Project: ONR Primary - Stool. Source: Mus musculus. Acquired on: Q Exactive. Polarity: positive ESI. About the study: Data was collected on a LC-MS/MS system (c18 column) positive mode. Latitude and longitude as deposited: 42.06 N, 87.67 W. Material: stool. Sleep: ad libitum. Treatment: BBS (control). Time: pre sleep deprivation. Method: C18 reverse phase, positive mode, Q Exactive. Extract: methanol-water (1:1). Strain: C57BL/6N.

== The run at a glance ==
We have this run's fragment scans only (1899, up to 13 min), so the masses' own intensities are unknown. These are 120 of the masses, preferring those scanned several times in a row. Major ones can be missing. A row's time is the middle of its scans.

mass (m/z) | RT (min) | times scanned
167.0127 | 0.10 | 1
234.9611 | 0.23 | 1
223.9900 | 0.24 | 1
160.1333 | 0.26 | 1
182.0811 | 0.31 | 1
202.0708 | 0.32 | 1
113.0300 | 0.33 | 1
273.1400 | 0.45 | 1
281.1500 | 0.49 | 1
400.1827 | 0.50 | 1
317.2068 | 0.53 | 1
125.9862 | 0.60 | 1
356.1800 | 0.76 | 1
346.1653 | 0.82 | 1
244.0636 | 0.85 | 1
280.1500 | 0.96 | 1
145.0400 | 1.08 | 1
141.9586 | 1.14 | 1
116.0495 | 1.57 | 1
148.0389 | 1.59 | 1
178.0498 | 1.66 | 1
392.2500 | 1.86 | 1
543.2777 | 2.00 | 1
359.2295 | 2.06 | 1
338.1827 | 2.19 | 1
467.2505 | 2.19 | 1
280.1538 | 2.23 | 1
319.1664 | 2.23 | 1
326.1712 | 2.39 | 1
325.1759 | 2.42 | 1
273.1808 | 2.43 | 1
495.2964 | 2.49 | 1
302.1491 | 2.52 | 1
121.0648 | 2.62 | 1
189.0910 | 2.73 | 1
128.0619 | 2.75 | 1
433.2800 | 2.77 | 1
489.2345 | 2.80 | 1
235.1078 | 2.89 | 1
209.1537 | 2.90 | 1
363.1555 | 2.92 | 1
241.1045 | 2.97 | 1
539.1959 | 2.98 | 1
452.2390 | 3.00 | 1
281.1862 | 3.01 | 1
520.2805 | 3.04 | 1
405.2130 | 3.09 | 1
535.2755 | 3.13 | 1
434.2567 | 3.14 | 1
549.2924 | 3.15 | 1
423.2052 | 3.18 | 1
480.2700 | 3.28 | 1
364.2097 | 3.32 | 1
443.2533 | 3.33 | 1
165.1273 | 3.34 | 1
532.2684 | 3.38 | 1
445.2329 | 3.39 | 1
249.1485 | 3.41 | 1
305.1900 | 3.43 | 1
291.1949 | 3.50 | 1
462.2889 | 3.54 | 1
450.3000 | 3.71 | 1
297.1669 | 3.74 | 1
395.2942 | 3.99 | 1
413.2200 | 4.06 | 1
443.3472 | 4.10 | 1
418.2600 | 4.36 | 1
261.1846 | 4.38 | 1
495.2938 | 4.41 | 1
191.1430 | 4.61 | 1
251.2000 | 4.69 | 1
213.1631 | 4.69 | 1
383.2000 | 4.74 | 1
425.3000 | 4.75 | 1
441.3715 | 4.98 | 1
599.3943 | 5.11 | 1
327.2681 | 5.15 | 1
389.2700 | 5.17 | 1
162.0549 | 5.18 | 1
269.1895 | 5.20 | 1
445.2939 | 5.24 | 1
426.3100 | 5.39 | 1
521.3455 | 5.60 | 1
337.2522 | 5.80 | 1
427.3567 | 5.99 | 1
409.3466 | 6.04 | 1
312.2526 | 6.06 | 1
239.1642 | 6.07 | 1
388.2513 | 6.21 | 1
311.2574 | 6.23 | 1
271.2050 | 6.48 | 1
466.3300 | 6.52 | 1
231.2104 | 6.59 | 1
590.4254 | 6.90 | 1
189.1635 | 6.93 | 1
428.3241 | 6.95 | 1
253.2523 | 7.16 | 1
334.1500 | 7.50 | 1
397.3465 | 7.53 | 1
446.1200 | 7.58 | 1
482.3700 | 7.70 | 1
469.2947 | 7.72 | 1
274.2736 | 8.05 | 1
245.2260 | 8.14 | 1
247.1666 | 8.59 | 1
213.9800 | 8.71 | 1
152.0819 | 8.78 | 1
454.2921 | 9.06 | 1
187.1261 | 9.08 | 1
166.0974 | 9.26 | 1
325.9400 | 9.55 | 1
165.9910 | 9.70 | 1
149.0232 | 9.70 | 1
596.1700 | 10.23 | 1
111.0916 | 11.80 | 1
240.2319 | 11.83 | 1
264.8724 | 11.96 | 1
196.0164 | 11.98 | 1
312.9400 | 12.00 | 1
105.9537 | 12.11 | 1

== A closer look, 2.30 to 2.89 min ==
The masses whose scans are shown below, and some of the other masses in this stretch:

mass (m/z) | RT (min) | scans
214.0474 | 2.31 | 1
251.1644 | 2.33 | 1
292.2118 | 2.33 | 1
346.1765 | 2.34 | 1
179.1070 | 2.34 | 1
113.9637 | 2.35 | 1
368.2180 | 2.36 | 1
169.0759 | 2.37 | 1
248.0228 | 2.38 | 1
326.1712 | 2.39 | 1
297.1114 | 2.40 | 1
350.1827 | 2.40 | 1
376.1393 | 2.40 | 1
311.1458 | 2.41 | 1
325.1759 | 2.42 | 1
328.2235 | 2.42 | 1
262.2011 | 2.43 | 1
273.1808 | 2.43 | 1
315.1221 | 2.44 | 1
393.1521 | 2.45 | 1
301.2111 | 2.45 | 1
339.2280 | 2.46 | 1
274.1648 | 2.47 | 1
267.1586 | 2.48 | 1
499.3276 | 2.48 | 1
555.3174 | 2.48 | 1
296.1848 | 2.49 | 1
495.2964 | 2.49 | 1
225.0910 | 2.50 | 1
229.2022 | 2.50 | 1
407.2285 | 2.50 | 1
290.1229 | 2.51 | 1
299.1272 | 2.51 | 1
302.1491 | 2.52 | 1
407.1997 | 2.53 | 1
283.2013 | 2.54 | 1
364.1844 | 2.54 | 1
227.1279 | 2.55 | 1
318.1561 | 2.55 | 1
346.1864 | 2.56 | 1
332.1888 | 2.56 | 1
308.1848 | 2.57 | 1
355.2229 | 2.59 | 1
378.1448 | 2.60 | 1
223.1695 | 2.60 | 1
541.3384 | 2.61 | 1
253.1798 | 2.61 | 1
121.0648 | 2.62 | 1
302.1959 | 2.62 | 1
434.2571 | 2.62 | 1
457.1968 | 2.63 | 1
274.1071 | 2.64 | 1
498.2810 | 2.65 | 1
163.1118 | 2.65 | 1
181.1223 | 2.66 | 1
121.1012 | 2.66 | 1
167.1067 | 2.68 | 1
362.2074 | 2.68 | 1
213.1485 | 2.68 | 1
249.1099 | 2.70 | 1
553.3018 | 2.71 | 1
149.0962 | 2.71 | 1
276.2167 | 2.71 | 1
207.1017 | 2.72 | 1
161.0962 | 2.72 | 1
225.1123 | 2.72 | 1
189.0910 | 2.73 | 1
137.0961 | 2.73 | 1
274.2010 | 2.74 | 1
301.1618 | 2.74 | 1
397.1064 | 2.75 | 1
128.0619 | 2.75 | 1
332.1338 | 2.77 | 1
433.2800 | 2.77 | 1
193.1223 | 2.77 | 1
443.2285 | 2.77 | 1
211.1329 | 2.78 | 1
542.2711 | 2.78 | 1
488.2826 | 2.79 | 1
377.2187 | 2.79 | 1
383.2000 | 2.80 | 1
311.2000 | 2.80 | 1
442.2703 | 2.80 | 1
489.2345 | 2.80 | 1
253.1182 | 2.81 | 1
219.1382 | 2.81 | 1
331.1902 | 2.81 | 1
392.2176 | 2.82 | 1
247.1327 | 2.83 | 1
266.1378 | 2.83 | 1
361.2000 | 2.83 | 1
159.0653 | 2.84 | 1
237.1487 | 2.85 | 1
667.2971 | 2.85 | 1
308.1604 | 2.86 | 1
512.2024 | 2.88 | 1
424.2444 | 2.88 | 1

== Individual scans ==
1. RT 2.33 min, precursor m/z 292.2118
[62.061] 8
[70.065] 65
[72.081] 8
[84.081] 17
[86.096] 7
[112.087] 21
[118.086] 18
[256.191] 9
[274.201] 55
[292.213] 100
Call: Ion C14H30NO5+, likely [M+H]+ of C14H29NO5; structure open. Estimated probability 0.91.
Peak assignments:
- 292.213 precursor
- 274.201 C14H28NO4+ loss of H2O
- 256.191 C14H26NO3+ loss of 2 H2O
- 118.086 C5H12NO2+ loss of C9H18O3
- 86.096 C5H12N+
- 84.081 C5H10N+
- 72.081 C4H10N+
- 70.065 C4H8N+
- 62.061 C2H8NO+

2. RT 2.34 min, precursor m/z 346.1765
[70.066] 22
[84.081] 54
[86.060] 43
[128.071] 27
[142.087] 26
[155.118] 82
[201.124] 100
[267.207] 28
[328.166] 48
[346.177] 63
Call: Best ion formula, uncertain: C18H24N3O4+. Estimated probability 0.70.
Structure candidates for C18H23N3O4 [M+H]+, most likely first:
- CC(=O)NC(CCCCNCC(=O)c1c[nH]c2ccccc12)C(=O)O (in silico): 16%
- none of these: 84%
Peak assignments:
- 346.177 precursor
- 328.166 C18H22N3O3+ loss of H2O
- 201.124 C9H17N2O3+ loss of C9H7NO
- 155.118 C8H15N2O+ loss of C10H9NO3
- 142.087 C7H12NO2+
- 128.071 C6H10NO2+
- 86.060 C4H8NO+
- 84.081 C5H10N+
- 70.066 C4H8N+

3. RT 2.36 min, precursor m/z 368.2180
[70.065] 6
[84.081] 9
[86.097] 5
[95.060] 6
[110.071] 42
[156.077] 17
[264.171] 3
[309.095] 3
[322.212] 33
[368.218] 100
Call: Ion C18H30N3O5+, likely [M+H]+ of C18H29N3O5; structure open. Estimated probability 0.95. Class: Carboxylic acids and derivatives.
Structure candidates for C18H29N3O5 [M+H]+, most likely first:
- O=C(O)CCCCCCCCCCC(=O)NC(Cc1cnc[nH]1)C(=O)O (in silico): 21%
- none of these: 79%
Peak assignments:
- 368.218 precursor
- 322.212 C17H28N3O3+ loss of CH2O2
- 264.171 C14H22N3O2+ loss of C4H8O3
- 156.077 C6H10N3O2+
- 110.071 C5H8N3+
- 95.060 C5H7N2+
- 86.097 C5H12N+
- 84.081 C5H10N+
- 70.065 C4H8N+

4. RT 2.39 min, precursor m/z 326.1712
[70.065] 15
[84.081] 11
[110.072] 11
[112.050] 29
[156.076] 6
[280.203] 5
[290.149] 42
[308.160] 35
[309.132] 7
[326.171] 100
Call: Formula only (level 4): C15H23N3O5, [M+H]+.
Peak assignments:
- 326.171 precursor
- 308.160 C15H22N3O4+ loss of H2O
- 290.149 C15H20N3O3+ loss of 2 H2O
- 156.076 C6H10N3O2+ loss of C9H14O3
- 112.050 C4H6N3O+
- 110.072 C5H8N3+
- 84.081 C5H10N+
- 70.065 C4H8N+

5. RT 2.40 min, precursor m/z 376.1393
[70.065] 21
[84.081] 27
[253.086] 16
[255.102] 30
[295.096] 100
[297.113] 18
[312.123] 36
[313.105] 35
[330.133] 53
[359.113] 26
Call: Ion formula C19H22NO7+; adduct and structure open. Estimated probability 0.98.
Peak assignments:
- 359.113 C19H19O7+ loss of NH3
- 330.133 C18H20NO5+ loss of CH2O2
- 312.123 C18H18NO4+ loss of CH2O2 + H2O
- 297.113 C18H17O4+ loss of CH5NO3
- 295.096 C18H15O4+
- 255.102 C16H15O3+ loss of C3H7NO4
- 253.086 C16H13O3+ loss of C3H9NO4
- 84.081 C5H10N+
- 70.065 C4H8N+

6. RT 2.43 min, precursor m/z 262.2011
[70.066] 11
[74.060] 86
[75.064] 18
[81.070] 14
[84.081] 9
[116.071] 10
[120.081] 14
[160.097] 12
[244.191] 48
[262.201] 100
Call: Ion C13H28NO4+, likely [M+H]+ of C13H27NO4; structure open. Estimated probability 0.85.
Peak assignments:
- 262.201 precursor
- 244.191 C13H26NO3+ loss of H2O
- 160.097 C7H14NO3+ loss of C6H14O
- 120.081 C8H10N+
- 116.071 C5H10NO2+ loss of C8H18O2
- 84.081 C5H10N+ loss of C8H18O4
- 81.070 C6H9+
- 74.060 C3H8NO+ loss of C10H20O3
- 70.066 C4H8N+ loss of C9H20O4

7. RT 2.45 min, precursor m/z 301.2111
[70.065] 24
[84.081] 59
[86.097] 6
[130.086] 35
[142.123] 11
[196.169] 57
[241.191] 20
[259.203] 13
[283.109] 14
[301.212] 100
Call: Ion C15H29N2O4+, likely [M+H]+ of C15H28N2O4; structure open. Estimated probability 0.97. Class: Carboxylic acids and derivatives.
Structure candidates for C15H28N2O4 [M+H]+, most likely first:
- CCCCCCC(=O)NCCCCC(NC(C)=O)C(=O)O (in silico): 15%
- CC(=O)CCCCCNCCCCC(NC(C)=O)C(=O)O (in silico): 3%
- none of these: 82%
Peak assignments:
- 301.212 precursor
- 241.191 C13H25N2O2+ loss of C2H4O2
- 196.169 C12H22NO+ loss of C3H7NO3
- 142.123 C8H16NO+ loss of C7H13NO3
- 130.086 C6H12NO2+ loss of C9H17NO2
- 86.097 C5H12N+
- 84.081 C5H10N+
- 70.065 C4H8N+

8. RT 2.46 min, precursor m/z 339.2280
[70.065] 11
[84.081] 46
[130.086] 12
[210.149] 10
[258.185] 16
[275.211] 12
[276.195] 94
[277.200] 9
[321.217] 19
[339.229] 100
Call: Best ion formula, uncertain: C18H31N2O4+. Estimated probability 0.64.
Structure candidates for C18H30N2O4 [M+H]+, most likely first:
- NC(CCCCn1cccc1CCCCCCCC(=O)O)C(=O)O (in silico): 16%
- none of these: 84%
Peak assignments:
- 339.229 precursor
- 321.217 C18H29N2O3+ loss of H2O
- 276.195 C17H26NO2+ loss of CH5NO2
- 275.211 C17H27N2O+ loss of CH2O2 + H2O
- 258.185 C17H24NO+
- 210.149 C12H20NO2+ loss of C6H11NO2
- 130.086 C6H12NO2+
- 84.081 C5H10N+
- 70.065 C4H8N+

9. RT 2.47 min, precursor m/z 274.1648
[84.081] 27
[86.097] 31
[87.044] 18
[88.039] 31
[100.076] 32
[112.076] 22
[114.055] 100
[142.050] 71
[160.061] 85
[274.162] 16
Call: Ion C13H24NO5+, likely [M+H]+ of C13H23NO5; structure open. Estimated probability 0.93. Class: Carboxylic acids and derivatives.
Structure candidates for C13H23NO5 [M+H]+, most likely first:
- CCCCCC(=O)CC(NCCCC(=O)O)C(=O)O (in silico): 21%
- none of these: 79%
Peak assignments:
- 274.162 precursor
- 160.061 C6H10NO4+ loss of C7H14O
- 142.050 C6H8NO3+ loss of C7H16O2
- 114.055 C5H8NO2+ loss of C8H16O3
- 112.076 C6H10NO+ loss of C7H14O4
- 100.076 C5H10NO+ loss of C8H14O4
- 88.039 C3H6NO2+ loss of C10H18O3
- 87.044 C4H7O2+ loss of C9H17NO3
- 86.097 C5H12N+ loss of C8H12O5
- 84.081 C5H10N+ loss of C8H14O5

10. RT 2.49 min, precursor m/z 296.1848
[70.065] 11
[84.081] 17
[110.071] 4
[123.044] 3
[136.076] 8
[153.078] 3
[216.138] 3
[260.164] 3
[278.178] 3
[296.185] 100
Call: Ion formula C16H26NO4+; adduct and structure open. Estimated probability 0.97.
Peak assignments:
- 296.185 precursor
- 260.164 C16H22NO2+ loss of 2 H2O
- 216.138 C14H18NO+
- 153.078 C8H11NO2+•
- 136.076 C8H10NO+ loss of C8H16O3
- 123.044 C7H7O2+ loss of C9H19NO2
- 84.081 C5H10N+
- 70.065 C4H8N+

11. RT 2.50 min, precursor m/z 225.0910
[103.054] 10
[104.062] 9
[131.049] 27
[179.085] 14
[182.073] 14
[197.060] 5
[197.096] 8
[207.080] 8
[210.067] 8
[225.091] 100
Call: Ion formula C15H13O2+; adduct and structure open. Estimated probability 1.00.
Peak assignments:
- 225.091 precursor
- 210.067 C14H10O2+•
- 207.080 C15H11O+ loss of H2O
- 197.096 C14H13O+ loss of CO
- 197.060 C13H9O2+ loss of C2H4
- 182.073 C13H10O+•
- 179.085 C14H11+ loss of CH2O2
- 131.049 C9H7O+ loss of C6H6O
- 104.062 C8H8+•
- 103.054 C8H7+ loss of C7H6O2

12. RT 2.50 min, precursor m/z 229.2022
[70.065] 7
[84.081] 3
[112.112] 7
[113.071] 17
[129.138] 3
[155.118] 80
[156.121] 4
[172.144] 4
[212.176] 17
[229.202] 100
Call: Ion C11H25N4O+, likely [M+H]+ of C11H24N4O; structure open. Estimated probability 0.92.
Structure candidates for C11H24N4O [M+H]+, most likely first:
- NCCCNCCCCN1CCCNC1=O (in silico): 15%
- N-(3-aminopropyl)-N'-(3-isocyanatopropyl)butane-1,4-diamine, NCCCNCCCCNCCCN=C=O: 3%
- none of these: 82%
Peak assignments:
- 229.202 precursor
- 212.176 C11H22N3O+ loss of NH3
- 172.144 C8H18N3O+ loss of C3H7N
- 155.118 C8H15N2O+ loss of C3H10N2
- 129.138 C7H17N2+ loss of C4H8N2O
- 113.071 C5H9N2O+ loss of C6H16N2
- 112.112 C7H14N+ loss of C4H11N3O
- 84.081 C5H10N+ loss of C6H15N3O
- 70.065 C4H8N+ loss of C7H17N3O

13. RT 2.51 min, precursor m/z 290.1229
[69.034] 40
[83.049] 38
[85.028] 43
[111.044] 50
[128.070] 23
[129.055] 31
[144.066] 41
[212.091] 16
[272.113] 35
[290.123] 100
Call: Ion formula C12H20NO7+; adduct and structure open. Estimated probability 0.99.
Peak assignments:
- 290.123 precursor
- 272.113 C12H18NO6+ loss of H2O
- 212.091 C10H14NO4+ loss of C2H6O3
- 144.066 C6H10NO3+ loss of C6H10O4
- 129.055 C6H9O3+ loss of C6H11NO4
- 128.070 C6H10NO2+ loss of C6H10O5
- 111.044 C6H7O2+ loss of C6H13NO5
- 85.028 C4H5O2+
- 83.049 C5H7O+
- 69.034 C4H5O+

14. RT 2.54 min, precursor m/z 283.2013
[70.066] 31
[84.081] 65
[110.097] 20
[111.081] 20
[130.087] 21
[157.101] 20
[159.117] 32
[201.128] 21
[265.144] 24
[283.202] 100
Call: Best ion formula, uncertain: C15H27N2O3+. A better scan would help confirm this. Estimated probability 0.87.
Peak assignments:
- 283.202 precursor
- 201.128 C14H17O+
- 159.117 C12H15+
- 157.101 C12H13+
- 130.087 C6H12NO2+ loss of C9H15NO
- 111.081 C7H11O+ loss of C8H16N2O2
- 110.097 C7H12N+ loss of C8H15NO3
- 84.081 C5H10N+ loss of C10H17NO3
- 70.066 C4H8N+

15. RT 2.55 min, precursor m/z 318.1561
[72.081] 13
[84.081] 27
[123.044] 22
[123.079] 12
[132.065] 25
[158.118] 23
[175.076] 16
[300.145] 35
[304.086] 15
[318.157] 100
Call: Best ion formula, uncertain: C15H20N5O3+. Estimated probability 0.58.
Peak assignments:
- 318.157 precursor
- 300.145 C15H18N5O2+ loss of H2O
- 175.076 C11H11O2+ loss of C4H9N5O
- 158.118 C8H16NO2+ loss of C7H4N4O
- 132.065 C5H10NO3+ loss of C10H10N4
- 123.079 C6H9N3+•
- 123.044 C7H7O2+ loss of C8H13N5O
- 84.081 C5H10N+
- 72.081 C4H10N+

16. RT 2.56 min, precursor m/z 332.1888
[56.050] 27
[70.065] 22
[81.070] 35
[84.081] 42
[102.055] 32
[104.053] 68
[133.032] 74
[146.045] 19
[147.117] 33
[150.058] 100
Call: Ion C16H30NO4S+, likely [M+H]+ of C16H29NO4S; structure open. Estimated probability 0.87. Class: Carboxylic acids and derivatives.
Peak assignments:
- 150.058 C5H12NO2S+ loss of C11H18O2
- 147.117 C11H15+
- 146.045 C5H8NO4+ loss of C11H22S
- 133.032 C5H9O2S+ loss of C11H21NO2
- 104.053 C4H10NS+
- 102.055 C4H8NO2+
- 84.081 C5H10N+
- 81.070 C6H9+
- 70.065 C4H8N+
- 56.050 C3H6N+

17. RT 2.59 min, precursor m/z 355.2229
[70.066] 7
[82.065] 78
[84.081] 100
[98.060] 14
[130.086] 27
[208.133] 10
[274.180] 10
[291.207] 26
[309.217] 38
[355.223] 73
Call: C18H31N2O5+ fits the precursor's mass; [M+H]+ of C18H30N2O5. Structure not assigned.
Peak assignments:
- 355.223 precursor
- 309.217 C17H29N2O3+ loss of CH2O2
- 291.207 C17H27N2O2+ loss of CH2O2 + H2O
- 274.180 C17H24NO2+
- 208.133 C12H18NO2+ loss of C6H13NO3
- 130.086 C6H12NO2+
- 98.060 C5H8NO+
- 84.081 C5H10N+
- 82.065 C5H8N+
- 70.066 C4H8N+

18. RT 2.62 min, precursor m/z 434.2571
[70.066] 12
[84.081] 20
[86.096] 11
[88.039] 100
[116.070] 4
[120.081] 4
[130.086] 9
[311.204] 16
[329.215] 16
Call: Formula candidates: C21H40NO6S+, score 0.84. If right, neutral C21H39NO6S, [M+H]+. Under C21H40NO6S+: assigned product ions: 329.215 C18H33O3S+, 311.204 C18H31O2S+, 130.086 C6H12NO2+, 120.081 C8H10N+, 116.070 C5H10NO2+, 88.039 C3H6NO2+, 86.096 C5H12N+, 84.081 C5H10N+, 70.066 C4H8N+. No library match.

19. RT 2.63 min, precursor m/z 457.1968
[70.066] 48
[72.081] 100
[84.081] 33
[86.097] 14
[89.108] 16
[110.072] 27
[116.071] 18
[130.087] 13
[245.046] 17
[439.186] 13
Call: Mass differences fit H2O to 439.186. Low-mass fragments fit 116.071 C5H10NO2+, 89.108 C4H13N2+, 86.097 C5H12N+, 84.081 C5H10N+, 72.081 C4H10N+, 70.066 C4H8N+. No confident formula. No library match.

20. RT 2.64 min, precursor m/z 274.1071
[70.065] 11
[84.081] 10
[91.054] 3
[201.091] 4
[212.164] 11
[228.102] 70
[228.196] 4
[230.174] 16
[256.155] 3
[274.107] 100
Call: Ion C15H16NO4+, likely [M+H]+ of C15H15NO4; structure open. Estimated probability 0.71.
Structure candidates for C15H15NO4 [M+H]+, most likely first:
- 2-[(1,4-dioxonaphthalen-2-yl)amino]-3-methylbutanoic acid, CC(C)C(NC1=CC(=O)c2ccccc2C1=O)C(=O)O: 8%
- Cc1cc(O)cc(=O)n1C(Cc1ccccc1)C(=O)O: 4%
- none of these: 88%
Peak assignments:
- 274.107 precursor
- 228.102 C14H14NO2+ loss of CH2O2
- 201.091 C13H13O2+ loss of C2H3NO2
- 91.054 C7H7+ loss of C8H9NO4
- 84.081 C5H10N+ loss of C10H6O4
- 70.065 C4H8N+

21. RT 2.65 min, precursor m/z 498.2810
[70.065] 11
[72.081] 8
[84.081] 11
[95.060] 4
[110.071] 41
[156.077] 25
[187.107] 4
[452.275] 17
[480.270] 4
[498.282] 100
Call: Precursor ion composition C24H40N3O8+; no structure assigned.
Peak assignments:
- 498.282 precursor
- 480.270 C24H38N3O7+ loss of H2O
- 452.275 C23H38N3O6+ loss of CH2O2
- 187.107 C8H15N2O3+
- 156.077 C6H10N3O2+
- 110.071 C5H8N3+
- 95.060 C5H7N2+
- 84.081 C5H10N+
- 72.081 C4H10N+
- 70.065 C4H8N+

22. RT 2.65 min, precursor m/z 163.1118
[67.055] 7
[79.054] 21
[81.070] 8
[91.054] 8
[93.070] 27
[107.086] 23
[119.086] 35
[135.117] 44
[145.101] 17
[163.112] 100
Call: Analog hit: 3-(2-methylpropyl)-3a,4,5,6-tetrahydro-2-benzofuran-1(3h)-one | CC(C)CC1OC(=O)C2=CCCCC21 | [M+H-H2O]+ | delta -14.0157 | -CH2. That gives C11H15O+. The formula is firmer than the structure.
Peak assignments:
- 163.112 precursor
- 145.101 C11H13+ loss of H2O
- 135.117 C10H15+ loss of CO
- 119.086 C9H11+ loss of C2H4O
- 107.086 C8H11+ loss of C3H4O
- 93.070 C7H9+ loss of C4H6O
- 91.054 C7H7+ loss of C4H8O
- 81.070 C6H9+ loss of C5H6O
- 79.054 C6H7+ loss of C5H8O
- 67.055 C5H7+ loss of C6H8O

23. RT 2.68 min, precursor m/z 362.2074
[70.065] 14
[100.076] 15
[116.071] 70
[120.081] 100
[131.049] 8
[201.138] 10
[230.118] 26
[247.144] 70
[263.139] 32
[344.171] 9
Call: Ion C19H28N3O4+, likely [M+H]+ of C19H27N3O4; structure open. Estimated probability 0.99. Class: Carboxylic acids and derivatives.
Structure candidates for C19H27N3O4 [M+H]+, most likely first:
- NCCCCC(=O)NC(Cc1ccccc1)C(=O)N1CCCC1C(=O)O (in silico): 17%
- Val-Phe-Pro, CC(C)C(N)C(=O)NC(Cc1ccccc1)C(=O)N1CCCC1C(=O)O: 4%
- none of these: 79%
Peak assignments:
- 263.139 C14H19N2O3+ loss of C5H9NO
- 247.144 C14H19N2O2+ loss of C5H9NO2
- 230.118 C14H16NO2+ loss of C5H12N2O2
- 201.138 C13H17N2+ loss of C6H11NO4
- 131.049 C9H7O+
- 120.081 C8H10N+
- 116.071 C5H10NO2+
- 100.076 C5H10NO+
- 70.065 C4H8N+

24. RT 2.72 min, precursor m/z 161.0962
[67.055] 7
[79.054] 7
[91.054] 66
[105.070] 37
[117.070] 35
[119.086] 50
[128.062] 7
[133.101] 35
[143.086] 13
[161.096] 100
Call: Ion formula C11H13O+; adduct and structure open. Estimated probability 1.00.
Peak assignments:
- 161.096 precursor
- 143.086 C11H11+ loss of H2O
- 133.101 C10H13+ loss of CO
- 128.062 C10H8+•
- 119.086 C9H11+ loss of C2H2O
- 117.070 C9H9+ loss of C2H4O
- 105.070 C8H9+ loss of C3H4O
- 91.054 C7H7+ loss of C4H6O
- 79.054 C6H7+ loss of C5H6O
- 67.055 C5H7+ loss of C6H6O

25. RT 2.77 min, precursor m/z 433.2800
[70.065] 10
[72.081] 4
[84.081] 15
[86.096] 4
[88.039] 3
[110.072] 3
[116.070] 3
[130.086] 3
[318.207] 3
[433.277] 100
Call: Low-mass fragments fit 116.070 C5H10NO2+, 88.039 C3H6NO2+, 86.096 C5H12N+, 84.081 C5H10N+, 72.081 C4H10N+, 70.065 C4H8N+. Formula candidates: C23H37N4O4+, score 0.31. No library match.

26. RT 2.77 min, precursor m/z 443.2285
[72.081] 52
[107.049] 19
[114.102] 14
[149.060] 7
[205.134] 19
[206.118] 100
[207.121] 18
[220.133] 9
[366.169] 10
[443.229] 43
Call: Low-mass fragments fit 114.102 C5H12N3+, 107.049 C7H7O+, 72.081 C4H10N+. Formula candidates: C23H31N4O5+, score 0.45. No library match.

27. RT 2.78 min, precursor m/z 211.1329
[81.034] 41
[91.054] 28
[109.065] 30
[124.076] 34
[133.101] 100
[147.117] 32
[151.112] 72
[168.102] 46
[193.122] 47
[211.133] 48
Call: Mass differences fit H2O to 193.122, C2H4O2 to 151.112, CH2O2 + H2O to 147.117. Low-mass fragments fit 151.112 C10H15O+, 147.117 C11H15+, 133.101 C10H13+, 109.065 C7H9O+, 91.054 C7H7+, 81.034 C5H5O+. No confident formula. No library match.

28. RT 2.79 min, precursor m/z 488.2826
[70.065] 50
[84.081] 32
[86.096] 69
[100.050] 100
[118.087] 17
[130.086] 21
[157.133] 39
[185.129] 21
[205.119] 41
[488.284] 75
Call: Low-mass fragments fit 157.133 C8H17N2O+, 130.086 C6H12NO2+, 118.087 C5H12NO2+, 100.050 C3H6N3O+, 86.096 C5H12N+, 84.081 C5H10N+, 70.065 C4H8N+. No confident formula. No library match.

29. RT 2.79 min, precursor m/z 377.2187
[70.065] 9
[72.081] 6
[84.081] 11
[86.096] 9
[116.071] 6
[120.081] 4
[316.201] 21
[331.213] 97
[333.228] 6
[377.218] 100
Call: Mass differences fit CH2O2 to 331.213. Formula candidates: C19H29N4O4+, score 0.57. If right, neutral C19H28N4O4, [M+H]+. Under C19H29N4O4+: fragments: 333.228 C18H29N4O2+, 331.213 C18H27N4O2+, 316.201 C18H26N3O2+, 120.081 C8H10N+, 116.071 C5H10NO2+, 86.096 C5H12N+, 84.081 C5H10N+, 72.081 C4H10N+, 70.065 C4H8N+. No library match.

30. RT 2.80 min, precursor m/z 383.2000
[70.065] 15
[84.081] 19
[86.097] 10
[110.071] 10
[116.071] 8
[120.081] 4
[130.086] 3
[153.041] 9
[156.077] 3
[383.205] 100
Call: Low-mass fragments fit 156.077 C6H10N3O2+, 130.086 C6H12NO2+, 120.081 C8H10N+, 116.071 C5H10NO2+, 110.071 C5H8N3+, 86.097 C5H12N+, 84.081 C5H10N+, 70.065 C4H8N+. No confident formula. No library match.

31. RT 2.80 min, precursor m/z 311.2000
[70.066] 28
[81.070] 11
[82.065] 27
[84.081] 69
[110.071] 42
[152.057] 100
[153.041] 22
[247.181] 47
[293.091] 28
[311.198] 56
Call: Low-mass fragments fit 110.071 C5H8N3+, 84.081 C5H10N+, 82.065 C5H8N+, 81.070 C6H9+, 70.066 C4H8N+. No confident formula. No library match.

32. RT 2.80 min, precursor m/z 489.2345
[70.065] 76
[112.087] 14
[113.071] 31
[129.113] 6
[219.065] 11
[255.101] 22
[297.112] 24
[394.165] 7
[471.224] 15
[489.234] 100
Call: Mass differences fit H2O to 471.224. Low-mass fragments fit 129.113 C5H13N4+, 113.071 C5H9N2O+, 112.087 C5H10N3+, 70.065 C4H8N+. Formula candidates: C24H33N4O7+, score 0.30. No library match.

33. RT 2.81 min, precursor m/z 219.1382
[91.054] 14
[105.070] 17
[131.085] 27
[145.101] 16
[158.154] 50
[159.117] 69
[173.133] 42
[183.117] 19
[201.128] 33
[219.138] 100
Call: Mass differences fit H2O to 201.128, 2 H2O to 183.117, CH2O2 to 173.133, C2H4O2 to 159.117. Low-mass fragments fit 173.133 C13H17+, 159.117 C12H15+, 158.154 C9H20NO+, 145.101 C11H13+, 131.085 C10H11+, 105.070 C8H9+, 91.054 C7H7+. No confident formula. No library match.

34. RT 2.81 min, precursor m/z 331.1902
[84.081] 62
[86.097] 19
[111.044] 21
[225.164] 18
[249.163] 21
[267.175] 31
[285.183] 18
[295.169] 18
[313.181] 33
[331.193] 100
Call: Mass differences fit H2O to 313.181, 2 H2O to 295.169, CH2O2 + H2O to 267.175. Low-mass fragments fit 111.044 C6H7O2+, 86.097 C5H12N+, 84.081 C5H10N+. No confident formula. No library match.

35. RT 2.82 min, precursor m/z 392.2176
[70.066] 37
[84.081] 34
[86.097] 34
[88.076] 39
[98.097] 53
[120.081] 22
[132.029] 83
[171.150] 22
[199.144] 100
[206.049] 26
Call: Low-mass fragments fit 171.150 C9H19N2O+, 120.081 C8H10N+, 98.097 C6H12N+, 88.076 C4H10NO+, 86.097 C5H12N+, 84.081 C5H10N+, 70.066 C4H8N+. Formula candidates: C20H30N3O5+, score 0.46. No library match.

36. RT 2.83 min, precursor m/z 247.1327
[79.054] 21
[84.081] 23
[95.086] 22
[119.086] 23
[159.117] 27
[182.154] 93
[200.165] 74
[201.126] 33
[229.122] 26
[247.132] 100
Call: Mass differences fit H2O to 229.122, CH2O2 to 201.126. Low-mass fragments fit 159.117 C12H15+, 119.086 C9H11+, 95.086 C7H11+, 84.081 C5H10N+, 79.054 C6H7+. No confident formula. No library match.

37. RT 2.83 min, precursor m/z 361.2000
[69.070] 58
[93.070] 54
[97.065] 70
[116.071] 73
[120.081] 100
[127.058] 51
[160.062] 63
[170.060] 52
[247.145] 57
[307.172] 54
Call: Low-mass fragments fit 160.062 C7H6N5+, 120.081 C8H10N+, 116.071 C5H10NO2+, 97.065 C6H9O+, 93.070 C7H9+, 69.070 C5H9+. No confident formula. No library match.

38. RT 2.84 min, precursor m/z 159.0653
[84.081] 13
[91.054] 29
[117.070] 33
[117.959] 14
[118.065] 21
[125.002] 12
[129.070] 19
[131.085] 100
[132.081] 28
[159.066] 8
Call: Low-mass fragments fit 91.054 C7H7+. No confident formula. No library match.

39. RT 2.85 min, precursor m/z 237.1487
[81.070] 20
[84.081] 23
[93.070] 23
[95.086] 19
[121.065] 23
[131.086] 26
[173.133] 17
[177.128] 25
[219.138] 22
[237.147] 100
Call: Mass differences fit H2O to 219.138, C2H4O2 to 177.128, CH2O2 + H2O to 173.133. Low-mass fragments fit 173.133 C13H17+, 131.086 C10H11+, 121.065 C8H9O+, 95.086 C7H11+, 93.070 C7H9+, 84.081 C5H10N+, 81.070 C6H9+. No confident formula. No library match.

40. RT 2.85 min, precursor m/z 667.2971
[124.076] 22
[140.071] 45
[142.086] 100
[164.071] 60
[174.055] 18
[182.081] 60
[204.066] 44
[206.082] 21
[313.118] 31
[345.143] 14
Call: Low-mass fragments fit 142.086 C7H12NO2+, 140.071 C7H10NO2+, 124.076 C7H10NO+. No confident formula. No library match.

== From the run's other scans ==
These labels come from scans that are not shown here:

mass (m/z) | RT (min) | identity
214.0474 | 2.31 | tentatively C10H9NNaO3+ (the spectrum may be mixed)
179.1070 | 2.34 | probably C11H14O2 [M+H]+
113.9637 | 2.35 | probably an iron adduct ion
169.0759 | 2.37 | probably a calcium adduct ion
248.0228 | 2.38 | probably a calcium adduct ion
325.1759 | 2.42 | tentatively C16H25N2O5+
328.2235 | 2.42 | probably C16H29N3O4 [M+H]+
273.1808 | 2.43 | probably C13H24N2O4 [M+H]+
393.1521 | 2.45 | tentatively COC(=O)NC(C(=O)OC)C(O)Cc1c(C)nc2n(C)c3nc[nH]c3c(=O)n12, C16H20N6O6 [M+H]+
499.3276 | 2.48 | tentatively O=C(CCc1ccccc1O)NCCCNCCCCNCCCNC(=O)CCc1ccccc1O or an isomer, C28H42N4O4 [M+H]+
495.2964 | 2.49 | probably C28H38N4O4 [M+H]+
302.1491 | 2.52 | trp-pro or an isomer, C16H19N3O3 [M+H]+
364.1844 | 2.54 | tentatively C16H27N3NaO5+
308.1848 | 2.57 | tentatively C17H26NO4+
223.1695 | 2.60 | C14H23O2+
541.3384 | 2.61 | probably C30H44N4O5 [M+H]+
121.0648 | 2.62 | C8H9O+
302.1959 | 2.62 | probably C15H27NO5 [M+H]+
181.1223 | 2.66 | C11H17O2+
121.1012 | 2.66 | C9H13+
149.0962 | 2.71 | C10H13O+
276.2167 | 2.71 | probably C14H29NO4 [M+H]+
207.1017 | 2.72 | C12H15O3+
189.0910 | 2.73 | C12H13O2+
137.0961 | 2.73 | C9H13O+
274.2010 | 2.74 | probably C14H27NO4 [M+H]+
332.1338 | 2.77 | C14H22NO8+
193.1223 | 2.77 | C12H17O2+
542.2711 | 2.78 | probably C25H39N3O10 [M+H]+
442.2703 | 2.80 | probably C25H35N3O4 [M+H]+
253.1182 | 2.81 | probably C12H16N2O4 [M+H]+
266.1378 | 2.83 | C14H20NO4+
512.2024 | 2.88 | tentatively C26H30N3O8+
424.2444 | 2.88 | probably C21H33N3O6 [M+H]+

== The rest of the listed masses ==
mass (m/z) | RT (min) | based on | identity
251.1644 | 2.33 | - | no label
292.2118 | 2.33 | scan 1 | probably C14H29NO5 [M+H]+
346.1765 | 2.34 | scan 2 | tentatively C18H24N3O4+
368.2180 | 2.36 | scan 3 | probably C18H29N3O5 [M+H]+
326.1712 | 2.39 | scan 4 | probably C15H23N3O5 [M+H]+
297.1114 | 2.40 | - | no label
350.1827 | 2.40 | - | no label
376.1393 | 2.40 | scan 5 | C19H22NO7+
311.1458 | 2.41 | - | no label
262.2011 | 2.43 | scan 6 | probably C13H27NO4 [M+H]+
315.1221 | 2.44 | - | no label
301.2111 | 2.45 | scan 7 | probably C15H28N2O4 [M+H]+
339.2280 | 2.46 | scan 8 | tentatively C18H31N2O4+
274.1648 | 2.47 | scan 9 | probably C13H23NO5 [M+H]+
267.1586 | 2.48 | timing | probably [M+K]+ of the molecule that gives 229.2022 (C11H24N4O)
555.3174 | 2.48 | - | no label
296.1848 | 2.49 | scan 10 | C16H26NO4+
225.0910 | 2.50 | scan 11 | C15H13O2+
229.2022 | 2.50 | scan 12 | probably C11H24N4O [M+H]+
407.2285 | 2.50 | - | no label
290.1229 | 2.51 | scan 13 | C12H20NO7+
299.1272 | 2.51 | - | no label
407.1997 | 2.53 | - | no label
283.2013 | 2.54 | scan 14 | tentatively C15H27N2O3+
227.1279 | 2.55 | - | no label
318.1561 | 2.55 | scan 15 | tentatively C15H20N5O3+
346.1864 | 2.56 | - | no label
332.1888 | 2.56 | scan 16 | probably C16H29NO4S [M+H]+
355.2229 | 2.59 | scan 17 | probably C18H30N2O5 [M+H]+
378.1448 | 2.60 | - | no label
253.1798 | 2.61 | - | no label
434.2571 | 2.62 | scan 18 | no label
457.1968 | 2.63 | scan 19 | no label
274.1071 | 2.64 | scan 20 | probably C15H15NO4 [M+H]+
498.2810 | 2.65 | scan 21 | C24H40N3O8+
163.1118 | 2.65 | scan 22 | C11H15O+
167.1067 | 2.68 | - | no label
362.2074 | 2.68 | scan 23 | probably C19H27N3O4 [M+H]+
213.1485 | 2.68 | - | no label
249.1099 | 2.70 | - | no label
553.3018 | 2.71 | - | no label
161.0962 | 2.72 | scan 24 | C11H13O+
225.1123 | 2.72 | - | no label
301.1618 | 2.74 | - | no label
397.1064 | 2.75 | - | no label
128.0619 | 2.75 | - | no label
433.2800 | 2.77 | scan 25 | no label
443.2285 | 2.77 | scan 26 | no label
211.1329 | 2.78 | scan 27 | no label
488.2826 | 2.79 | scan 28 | no label
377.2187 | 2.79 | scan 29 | no label
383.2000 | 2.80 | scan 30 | no label
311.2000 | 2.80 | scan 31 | no label
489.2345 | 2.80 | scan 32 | no label
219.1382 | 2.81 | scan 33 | no label
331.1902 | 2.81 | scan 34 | no label
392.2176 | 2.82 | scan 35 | no label
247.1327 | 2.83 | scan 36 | no label
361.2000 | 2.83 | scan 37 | no label
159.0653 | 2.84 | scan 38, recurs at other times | no label (perhaps background, or a peak's tail)
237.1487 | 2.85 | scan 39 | no label
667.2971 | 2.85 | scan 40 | no label
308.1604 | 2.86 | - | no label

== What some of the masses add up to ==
- At 2.50 min, 2 masses probably come from one molecule, C11H24N4O: 229.2022 [M+H]+ and 267.1586 [M+K]+.